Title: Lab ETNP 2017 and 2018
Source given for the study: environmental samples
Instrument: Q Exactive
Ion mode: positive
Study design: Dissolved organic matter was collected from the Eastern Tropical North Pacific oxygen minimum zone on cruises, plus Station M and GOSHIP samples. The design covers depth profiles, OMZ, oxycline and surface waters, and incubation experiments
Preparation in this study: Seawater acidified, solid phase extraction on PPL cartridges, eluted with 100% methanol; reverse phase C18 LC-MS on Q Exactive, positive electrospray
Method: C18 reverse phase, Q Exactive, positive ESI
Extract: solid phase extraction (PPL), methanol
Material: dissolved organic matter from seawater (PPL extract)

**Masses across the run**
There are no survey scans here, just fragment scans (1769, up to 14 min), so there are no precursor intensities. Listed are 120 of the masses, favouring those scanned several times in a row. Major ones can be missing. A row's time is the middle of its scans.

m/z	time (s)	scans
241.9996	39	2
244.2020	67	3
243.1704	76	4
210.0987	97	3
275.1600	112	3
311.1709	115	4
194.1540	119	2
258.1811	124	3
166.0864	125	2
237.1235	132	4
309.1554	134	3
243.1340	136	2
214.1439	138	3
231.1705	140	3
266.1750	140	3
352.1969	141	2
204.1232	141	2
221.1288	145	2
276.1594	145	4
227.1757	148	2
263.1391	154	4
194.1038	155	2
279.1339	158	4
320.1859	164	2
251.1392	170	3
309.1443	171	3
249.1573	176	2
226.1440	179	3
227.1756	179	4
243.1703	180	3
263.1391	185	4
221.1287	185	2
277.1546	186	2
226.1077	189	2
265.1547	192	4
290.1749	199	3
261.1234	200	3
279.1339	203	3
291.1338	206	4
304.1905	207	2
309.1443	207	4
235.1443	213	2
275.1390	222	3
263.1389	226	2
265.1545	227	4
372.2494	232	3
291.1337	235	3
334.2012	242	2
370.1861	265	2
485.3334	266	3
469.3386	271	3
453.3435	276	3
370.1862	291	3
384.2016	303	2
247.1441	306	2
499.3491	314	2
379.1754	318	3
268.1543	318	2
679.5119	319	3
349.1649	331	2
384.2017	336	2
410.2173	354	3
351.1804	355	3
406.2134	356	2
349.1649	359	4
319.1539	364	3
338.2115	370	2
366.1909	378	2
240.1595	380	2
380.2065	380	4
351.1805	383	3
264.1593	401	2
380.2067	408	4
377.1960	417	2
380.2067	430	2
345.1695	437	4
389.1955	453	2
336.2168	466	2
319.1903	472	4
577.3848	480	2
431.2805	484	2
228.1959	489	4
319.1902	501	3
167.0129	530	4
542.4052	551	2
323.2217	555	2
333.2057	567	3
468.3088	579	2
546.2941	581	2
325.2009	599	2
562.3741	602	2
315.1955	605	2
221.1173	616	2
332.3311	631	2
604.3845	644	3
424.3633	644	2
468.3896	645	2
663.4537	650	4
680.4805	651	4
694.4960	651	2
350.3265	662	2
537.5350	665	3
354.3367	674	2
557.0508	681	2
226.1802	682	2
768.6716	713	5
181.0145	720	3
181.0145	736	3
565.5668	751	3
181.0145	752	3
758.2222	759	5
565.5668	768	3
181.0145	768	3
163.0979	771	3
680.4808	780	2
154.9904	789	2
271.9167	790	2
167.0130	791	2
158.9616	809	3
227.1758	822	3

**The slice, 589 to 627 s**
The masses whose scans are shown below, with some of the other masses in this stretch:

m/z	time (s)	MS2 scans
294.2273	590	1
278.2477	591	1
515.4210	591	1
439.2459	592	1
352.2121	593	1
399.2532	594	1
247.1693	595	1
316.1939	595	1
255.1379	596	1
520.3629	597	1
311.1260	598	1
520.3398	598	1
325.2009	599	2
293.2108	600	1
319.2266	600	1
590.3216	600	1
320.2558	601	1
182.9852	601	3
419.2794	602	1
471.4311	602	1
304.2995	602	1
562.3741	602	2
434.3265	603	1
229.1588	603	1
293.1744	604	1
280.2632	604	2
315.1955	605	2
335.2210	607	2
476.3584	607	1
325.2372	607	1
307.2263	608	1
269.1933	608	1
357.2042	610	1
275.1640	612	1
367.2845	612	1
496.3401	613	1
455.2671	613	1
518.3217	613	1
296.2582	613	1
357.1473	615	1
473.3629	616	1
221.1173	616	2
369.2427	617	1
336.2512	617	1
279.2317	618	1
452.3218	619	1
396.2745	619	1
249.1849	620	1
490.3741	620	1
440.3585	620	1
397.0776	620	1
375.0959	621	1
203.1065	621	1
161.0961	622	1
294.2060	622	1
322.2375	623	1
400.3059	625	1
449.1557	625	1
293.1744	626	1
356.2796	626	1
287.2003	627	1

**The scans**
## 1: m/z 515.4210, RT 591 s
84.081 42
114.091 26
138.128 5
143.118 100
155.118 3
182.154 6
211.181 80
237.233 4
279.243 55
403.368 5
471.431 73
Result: Ion C32H55N2O3+, likely [M+H]+ of C32H54N2O3; structure open. (p = 0.87). Class: Prenol lipids.
Annotated peaks: 84.081: C5H10N+; 114.091: C6H12NO+; 138.128: C9H16N+; 143.118: C7H15N2O+; 182.154: C11H20NO+; 211.181: C12H23N2O+; 279.243: C17H31N2O+; 403.368: C26H47N2O+; 471.431: C31H55N2O+ (loss of CO2)

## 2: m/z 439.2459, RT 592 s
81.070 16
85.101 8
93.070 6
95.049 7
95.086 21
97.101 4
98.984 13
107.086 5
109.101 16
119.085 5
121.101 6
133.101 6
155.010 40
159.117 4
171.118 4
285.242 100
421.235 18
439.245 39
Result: The ion is C20H40O8P+. (p = 0.97).
Annotated peaks: 81.070: C6H9+; 85.101: C6H13+; 93.070: C7H9+; 95.049: C6H7O+; 95.086: C7H11+; 98.984: H4O4P+; 107.086: C8H11+; 109.101: C8H13+; 119.085: C9H11+; 121.101: C9H13+; 133.101: C10H13+; 155.010: C3H8O5P+; 159.117: C12H15+; 171.118: C13H15+; 285.242: C17H33O3+; 421.235: C20H38O7P+ (loss of H2O); 439.245: precursor

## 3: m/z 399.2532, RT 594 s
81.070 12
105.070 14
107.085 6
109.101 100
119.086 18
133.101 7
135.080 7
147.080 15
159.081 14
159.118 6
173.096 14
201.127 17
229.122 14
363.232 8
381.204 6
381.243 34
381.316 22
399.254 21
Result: The ion is C25H35O4+. (p = 1.00).
Annotated peaks: 81.070: C6H9+; 105.070: C8H9+; 107.085: C8H11+; 109.101: C8H13+; 119.086: C9H11+; 133.101: C10H13+; 135.080: C9H11O+; 147.080: C10H11O+; 159.081: C11H11O+; 173.096: C12H13O+; 201.127: C14H17O+; 229.122: C15H17O2+; 363.232: C25H31O2+ (loss of 2 H2O); 381.243: C25H33O3+ (loss of H2O); 399.254: precursor

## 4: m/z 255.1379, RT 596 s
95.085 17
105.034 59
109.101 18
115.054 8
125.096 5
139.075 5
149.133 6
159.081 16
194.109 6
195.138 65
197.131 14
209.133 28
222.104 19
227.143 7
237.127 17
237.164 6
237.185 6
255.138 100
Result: The ion is C17H19O2+. (p = 1.00).
Annotated peaks: 95.085: C7H11+; 105.034: C7H5O+; 109.101: C8H13+; 115.054: C9H7+; 125.096: C8H13O+; 139.075: C8H11O2+; 159.081: C11H11O+ (loss of C6H8O); 222.104: C16H14O+•; 227.143: C16H19O+ (loss of CO); 237.127: C17H17O+ (loss of H2O); 255.138: precursor

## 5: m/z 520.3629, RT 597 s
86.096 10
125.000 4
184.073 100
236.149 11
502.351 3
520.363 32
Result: Lipid: LDGTS 20:5 (C30H49NO6, [M+H]+).
Annotated peaks: 236.149: C10H22NO5+; 520.363: precursor

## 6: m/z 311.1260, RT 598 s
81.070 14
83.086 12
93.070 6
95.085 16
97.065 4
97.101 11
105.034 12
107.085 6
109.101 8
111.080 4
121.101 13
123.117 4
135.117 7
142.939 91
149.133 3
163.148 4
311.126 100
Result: Low-mass fragments fit 135.117 C10H15+, 121.101 C9H13+, 109.101 C8H13+, 107.085 C8H11+, 97.101 C7H13+, 95.085 C7H11+, 93.070 C7H9+, 83.086 C6H11+, 81.070 C6H9+. Ranked ion formulas (unconfirmed): C13H28O2PS2+, score 0.10.

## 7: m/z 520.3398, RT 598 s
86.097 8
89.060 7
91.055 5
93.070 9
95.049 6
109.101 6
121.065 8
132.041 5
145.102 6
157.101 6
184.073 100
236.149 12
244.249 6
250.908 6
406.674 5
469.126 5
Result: A weak lead: LPC 18:2, C26H50NO7P, [M+H]+. (p = 0.64).
Annotated peaks: 86.097: C5H12N+; 91.055: C7H7+; 93.070: C7H9+; 95.049: C6H7O+; 109.101: C8H13+; 121.065: C8H9O+; 145.102: C11H13+; 157.101: C12H13+; 184.073: C5H15NO4P+

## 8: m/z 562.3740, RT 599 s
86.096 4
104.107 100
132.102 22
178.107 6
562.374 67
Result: [M+H]+ of C32H51NO7; a weak lead is LDGCC 22:6, CCC=CCC=CCC=CCC=CCC=CCC=CCCC(=O)OCC(O)COC(OCC[N+](C)(C)C)C(=O)[O-] or something close to it. (p = 0.66). Class: Glycerolipids.
Annotated peaks: 86.096: C5H12N+; 104.107: C5H14NO+; 132.102: C6H14NO2+; 178.107: C7H16NO4+; 562.374: precursor

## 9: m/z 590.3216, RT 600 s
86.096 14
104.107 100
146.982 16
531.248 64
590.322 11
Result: A weak lead: LPC 22:6, C30H50NO7P, [M+Na]+. (p = 0.68).
Annotated peaks: 86.096: C5H12N+; 104.107: C5H14NO+; 146.982: C2H5NaO4P+; 531.248: C27H41NaO7P+ (loss of C3H9N); 590.322: precursor

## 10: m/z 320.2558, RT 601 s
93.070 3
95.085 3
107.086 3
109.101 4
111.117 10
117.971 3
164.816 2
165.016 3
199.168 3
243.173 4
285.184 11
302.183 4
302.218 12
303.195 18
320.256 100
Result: Low-mass fragments fit 111.117 C8H15+, 109.101 C8H13+, 107.086 C8H11+, 95.085 C7H11+, 93.070 C7H9+.

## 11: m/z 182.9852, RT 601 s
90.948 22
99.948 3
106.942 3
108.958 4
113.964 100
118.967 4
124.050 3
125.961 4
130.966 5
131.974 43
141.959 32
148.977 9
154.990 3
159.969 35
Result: Probably not a sample metabolite as such: iron adduct ion, FeC5H7N2O2+. (p = 0.91)

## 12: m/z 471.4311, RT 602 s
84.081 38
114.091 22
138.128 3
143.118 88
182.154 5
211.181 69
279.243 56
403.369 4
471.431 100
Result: Ion C31H55N2O+, likely [M+H]+ of C31H54N2O; structure open. (p = 0.95).
Annotated peaks: 84.081: C5H10N+; 114.091: C6H12NO+; 143.118: C7H15N2O+; 182.154: C11H20NO+; 211.181: C12H23N2O+; 279.243: C17H31N2O+; 403.369: C26H47N2O+ (loss of C5H8); 471.431: precursor

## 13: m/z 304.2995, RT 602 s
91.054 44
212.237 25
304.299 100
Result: Benzododecinium, CCCCCCCCCCCC[N+](C)(C)Cc1ccccc1 or a close isomer (C21H38N, [M]+). (p = 0.97). Class: Benzene and substituted derivatives.
Annotated peaks: 91.054: C7H7+; 212.237: C14H30N+ (loss of C7H8); 304.299: precursor

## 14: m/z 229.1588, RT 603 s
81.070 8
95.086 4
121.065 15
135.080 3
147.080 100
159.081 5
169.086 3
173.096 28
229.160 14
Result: The ion is C16H21O+. (p = 1.00).
Annotated peaks: 81.070: C6H9+; 121.065: C8H9O+; 147.080: C10H11O+ (loss of C6H10); 159.081: C11H11O+ (loss of C5H10); 173.096: C12H13O+ (loss of C4H8); 229.160: precursor

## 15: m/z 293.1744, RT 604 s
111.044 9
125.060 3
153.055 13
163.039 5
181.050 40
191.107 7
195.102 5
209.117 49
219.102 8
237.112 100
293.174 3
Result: Ion C17H25O4+, likely [M+H]+ of C17H24O4; structure open. (p = 0.84).
Annotated peaks: 111.044: C6H7O2+; 153.055: C8H9O3+; 163.039: C9H7O3+; 181.050: C9H9O4+; 191.107: C12H15O2+; 195.102: C11H15O3+ (loss of C6H10O); 209.117: C12H17O3+ (loss of C5H8O); 219.102: C13H15O3+ (loss of C4H10O); 237.112: C13H17O4+ (loss of C4H8); 293.174: precursor

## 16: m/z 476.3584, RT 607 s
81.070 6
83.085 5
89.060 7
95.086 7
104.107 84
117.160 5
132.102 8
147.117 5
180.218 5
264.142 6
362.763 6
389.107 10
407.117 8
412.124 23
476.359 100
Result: Ion formula probably C25H50NO7+. This scan alone may not settle the call. (p = 0.71).
Possible structures for C25H49NO7 [M+H]+ (probability): CCCCCCCCCCCCCCC(=O)OCC(O)COC(OCC[N+](C)(C)C)C(=O)[O-], p=0.29; none of these, p=0.71
Annotated peaks: 81.070: C6H9+; 83.085: C6H11+; 95.086: C7H11+; 104.107: C5H14NO+; 132.102: C6H14NO2+; 147.117: C11H15+; 476.359: precursor

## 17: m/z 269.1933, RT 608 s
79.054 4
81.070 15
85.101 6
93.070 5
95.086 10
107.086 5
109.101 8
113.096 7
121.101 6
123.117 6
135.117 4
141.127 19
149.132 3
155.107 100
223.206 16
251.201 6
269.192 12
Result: Low-mass fragments fit 141.127 C9H17O+, 123.117 C9H15+, 121.101 C9H13+, 113.096 C7H13O+, 109.101 C8H13+, 107.086 C8H11+, 95.086 C7H11+, 85.101 C6H13+, 81.070 C6H9+.

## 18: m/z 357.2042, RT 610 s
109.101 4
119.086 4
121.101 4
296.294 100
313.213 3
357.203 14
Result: Ion formula probably C20H30NaO4+. This scan alone may not settle the call. Much of the strong signal is not assigned to this ion.

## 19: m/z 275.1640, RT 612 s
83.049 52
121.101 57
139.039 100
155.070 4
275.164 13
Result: The ion is C17H23O3+. (p = 0.99).
Annotated peaks: 83.049: C5H7O+; 121.101: C9H13+; 139.039: C7H7O3+; 275.164: precursor

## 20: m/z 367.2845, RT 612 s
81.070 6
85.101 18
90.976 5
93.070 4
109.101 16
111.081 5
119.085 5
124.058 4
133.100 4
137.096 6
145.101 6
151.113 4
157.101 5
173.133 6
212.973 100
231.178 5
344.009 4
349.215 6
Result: The ion is C22H39O4+. This scan alone may not settle the call. Much of the strong signal is not assigned to this ion.

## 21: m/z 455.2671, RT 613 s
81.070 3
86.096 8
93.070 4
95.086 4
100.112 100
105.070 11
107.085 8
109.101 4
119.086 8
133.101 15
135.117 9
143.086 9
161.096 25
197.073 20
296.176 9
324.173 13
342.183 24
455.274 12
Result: Low-mass fragments fit 143.086 C11H11+, 135.117 C10H15+, 133.101 C10H13+, 119.086 C9H11+, 107.085 C8H11+, 105.070 C8H9+, 100.112 C6H14N+, 86.096 C5H12N+.

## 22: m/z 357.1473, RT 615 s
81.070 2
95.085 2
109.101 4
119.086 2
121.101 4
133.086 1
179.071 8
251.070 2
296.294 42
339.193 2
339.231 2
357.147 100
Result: Low-mass fragments fit 121.101 C9H13+, 109.101 C8H13+, 95.085 C7H11+.

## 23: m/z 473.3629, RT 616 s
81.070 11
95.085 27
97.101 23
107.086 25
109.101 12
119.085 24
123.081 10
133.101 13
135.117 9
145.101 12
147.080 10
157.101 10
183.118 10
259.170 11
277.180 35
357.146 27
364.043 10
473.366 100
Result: Low-mass fragments fit 157.101 C12H13+, 145.101 C11H13+, 135.117 C10H15+, 133.101 C10H13+, 123.081 C8H11O+, 119.085 C9H11+, 109.101 C8H13+, 107.086 C8H11+, 97.101 C7H13+, 95.085 C7H11+, 81.070 C6H9+.

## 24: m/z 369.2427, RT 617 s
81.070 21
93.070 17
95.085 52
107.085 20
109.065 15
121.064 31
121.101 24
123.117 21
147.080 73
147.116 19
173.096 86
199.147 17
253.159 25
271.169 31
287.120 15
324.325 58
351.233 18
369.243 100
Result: The ion is C24H33O3+. (p = 0.98).
Annotated peaks: 81.070: C6H9+; 93.070: C7H9+; 95.085: C7H11+; 107.085: C8H11+; 109.065: C7H9O+; 121.064: C8H9O+; 121.101: C9H13+; 123.117: C9H15+; 147.080: C10H11O+; 147.116: C11H15+; 173.096: C12H13O+; 253.159: C18H21O+; 271.169: C18H23O2+ (loss of C6H10O); 369.243: precursor

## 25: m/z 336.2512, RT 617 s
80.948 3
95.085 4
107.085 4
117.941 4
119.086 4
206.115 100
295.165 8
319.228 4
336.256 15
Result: Ion formula probably C18H35NNaO3+. (p = 0.78).
Possible structures for C18H35NO3 [M+Na]+ (probability): N-palmitoylglycine, CCCCCCCCCCCCCCCC(=O)NCC(=O)O, p=0.47; none of these, p=0.53
Annotated peaks: 119.086: C9H11+; 206.115: C10H17NNaO2+

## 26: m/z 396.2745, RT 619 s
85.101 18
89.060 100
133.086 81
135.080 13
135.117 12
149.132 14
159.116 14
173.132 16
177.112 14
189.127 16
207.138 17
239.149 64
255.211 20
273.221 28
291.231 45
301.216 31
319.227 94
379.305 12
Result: Ion C22H38NO5+, likely [M+NH4]+ of C22H34O5; structure open. (p = 0.97).
Annotated peaks: 85.101: C6H13+; 135.080: C9H11O+; 135.117: C10H15+; 149.132: C11H17+; 159.116: C12H15+; 173.132: C13H17+; 189.127: C13H17O+; 207.138: C13H19O2+; 255.211: C19H27+; 273.221: C19H29O+; 291.231: C19H31O2+; 301.216: C20H29O2+; 319.227: C20H31O3+ (loss of C2H7NO2)

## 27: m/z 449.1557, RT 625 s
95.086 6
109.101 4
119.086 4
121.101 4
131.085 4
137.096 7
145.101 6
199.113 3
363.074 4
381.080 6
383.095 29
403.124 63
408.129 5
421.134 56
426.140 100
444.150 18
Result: Low-mass fragments fit 145.101 C11H13+, 137.096 C9H13O+, 95.086 C7H11+.

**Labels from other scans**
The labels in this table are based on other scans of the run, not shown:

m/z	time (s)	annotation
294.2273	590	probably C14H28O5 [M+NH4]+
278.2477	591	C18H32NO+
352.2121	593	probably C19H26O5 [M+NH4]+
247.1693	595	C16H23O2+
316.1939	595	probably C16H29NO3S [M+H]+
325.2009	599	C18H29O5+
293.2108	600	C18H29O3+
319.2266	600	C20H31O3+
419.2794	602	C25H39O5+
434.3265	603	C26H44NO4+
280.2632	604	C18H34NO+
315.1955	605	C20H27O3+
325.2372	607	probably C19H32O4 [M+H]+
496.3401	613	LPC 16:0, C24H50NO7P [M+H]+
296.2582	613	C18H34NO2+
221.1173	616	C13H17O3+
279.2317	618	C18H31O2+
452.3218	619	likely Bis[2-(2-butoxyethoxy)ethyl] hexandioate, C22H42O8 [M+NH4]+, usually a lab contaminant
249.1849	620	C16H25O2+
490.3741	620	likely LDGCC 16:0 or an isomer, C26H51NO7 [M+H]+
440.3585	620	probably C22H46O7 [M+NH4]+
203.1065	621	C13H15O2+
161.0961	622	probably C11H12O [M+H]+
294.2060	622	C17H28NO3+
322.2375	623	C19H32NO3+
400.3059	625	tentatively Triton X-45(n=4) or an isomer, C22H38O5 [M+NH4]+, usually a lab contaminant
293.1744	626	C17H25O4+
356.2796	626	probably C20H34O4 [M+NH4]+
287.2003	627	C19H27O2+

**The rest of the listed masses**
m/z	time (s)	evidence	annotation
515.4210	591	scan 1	probably C32H54N2O3 [M+H]+
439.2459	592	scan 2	C20H40O8P+
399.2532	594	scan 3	C25H35O4+
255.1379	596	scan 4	C17H19O2+
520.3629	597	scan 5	LDGTS 20:5, C30H49NO6 [M+H]+
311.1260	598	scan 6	unlabelled
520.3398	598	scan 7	tentatively LPC 18:2, C26H50NO7P [M+H]+
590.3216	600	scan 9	tentatively LPC 22:6, C30H50NO7P [M+Na]+
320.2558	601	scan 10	unlabelled
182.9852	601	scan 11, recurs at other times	probably an iron adduct ion (perhaps background, or a peak's tail)
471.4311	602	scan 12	probably C31H54N2O [M+H]+
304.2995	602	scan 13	Benzododecinium or an isomer, C21H38N [M]+, usually a lab contaminant
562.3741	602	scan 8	tentatively LDGCC 22:6 or an isomer, C32H51NO7 [M+H]+
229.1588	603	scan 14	C16H21O+
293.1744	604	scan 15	probably C17H24O4 [M+H]+
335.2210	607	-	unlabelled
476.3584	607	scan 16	tentatively C25H50NO7+
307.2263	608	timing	probably [M+H-H2O]+ of the molecule that gives 325.2372 (C19H32O4)
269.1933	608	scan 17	unlabelled
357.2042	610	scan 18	tentatively C20H30NaO4+ (the spectrum may be mixed)
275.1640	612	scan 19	C17H23O3+
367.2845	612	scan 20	probably C22H39O4+ (the spectrum may be mixed)
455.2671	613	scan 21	unlabelled
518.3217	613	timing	probably [M+Na]+ of the molecule that gives 496.3401 (LPC 16:0)
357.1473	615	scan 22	unlabelled
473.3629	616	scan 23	unlabelled
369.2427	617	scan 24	C24H33O3+
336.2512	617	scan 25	tentatively C18H35NNaO3+
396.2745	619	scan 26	probably C22H34O5 [M+NH4]+
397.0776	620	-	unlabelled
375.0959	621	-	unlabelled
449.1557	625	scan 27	unlabelled

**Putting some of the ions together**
- At 607 s, 2 masses probably come from one molecule, C19H32O4: 325.2372 [M+H]+ and 307.2263 [M+H-H2O]+.
- At 613 s, 2 masses probably come from one molecule, LPC 16:0 (C24H50NO7P): 496.3401 [M+H]+ and 518.3217 [M+Na]+.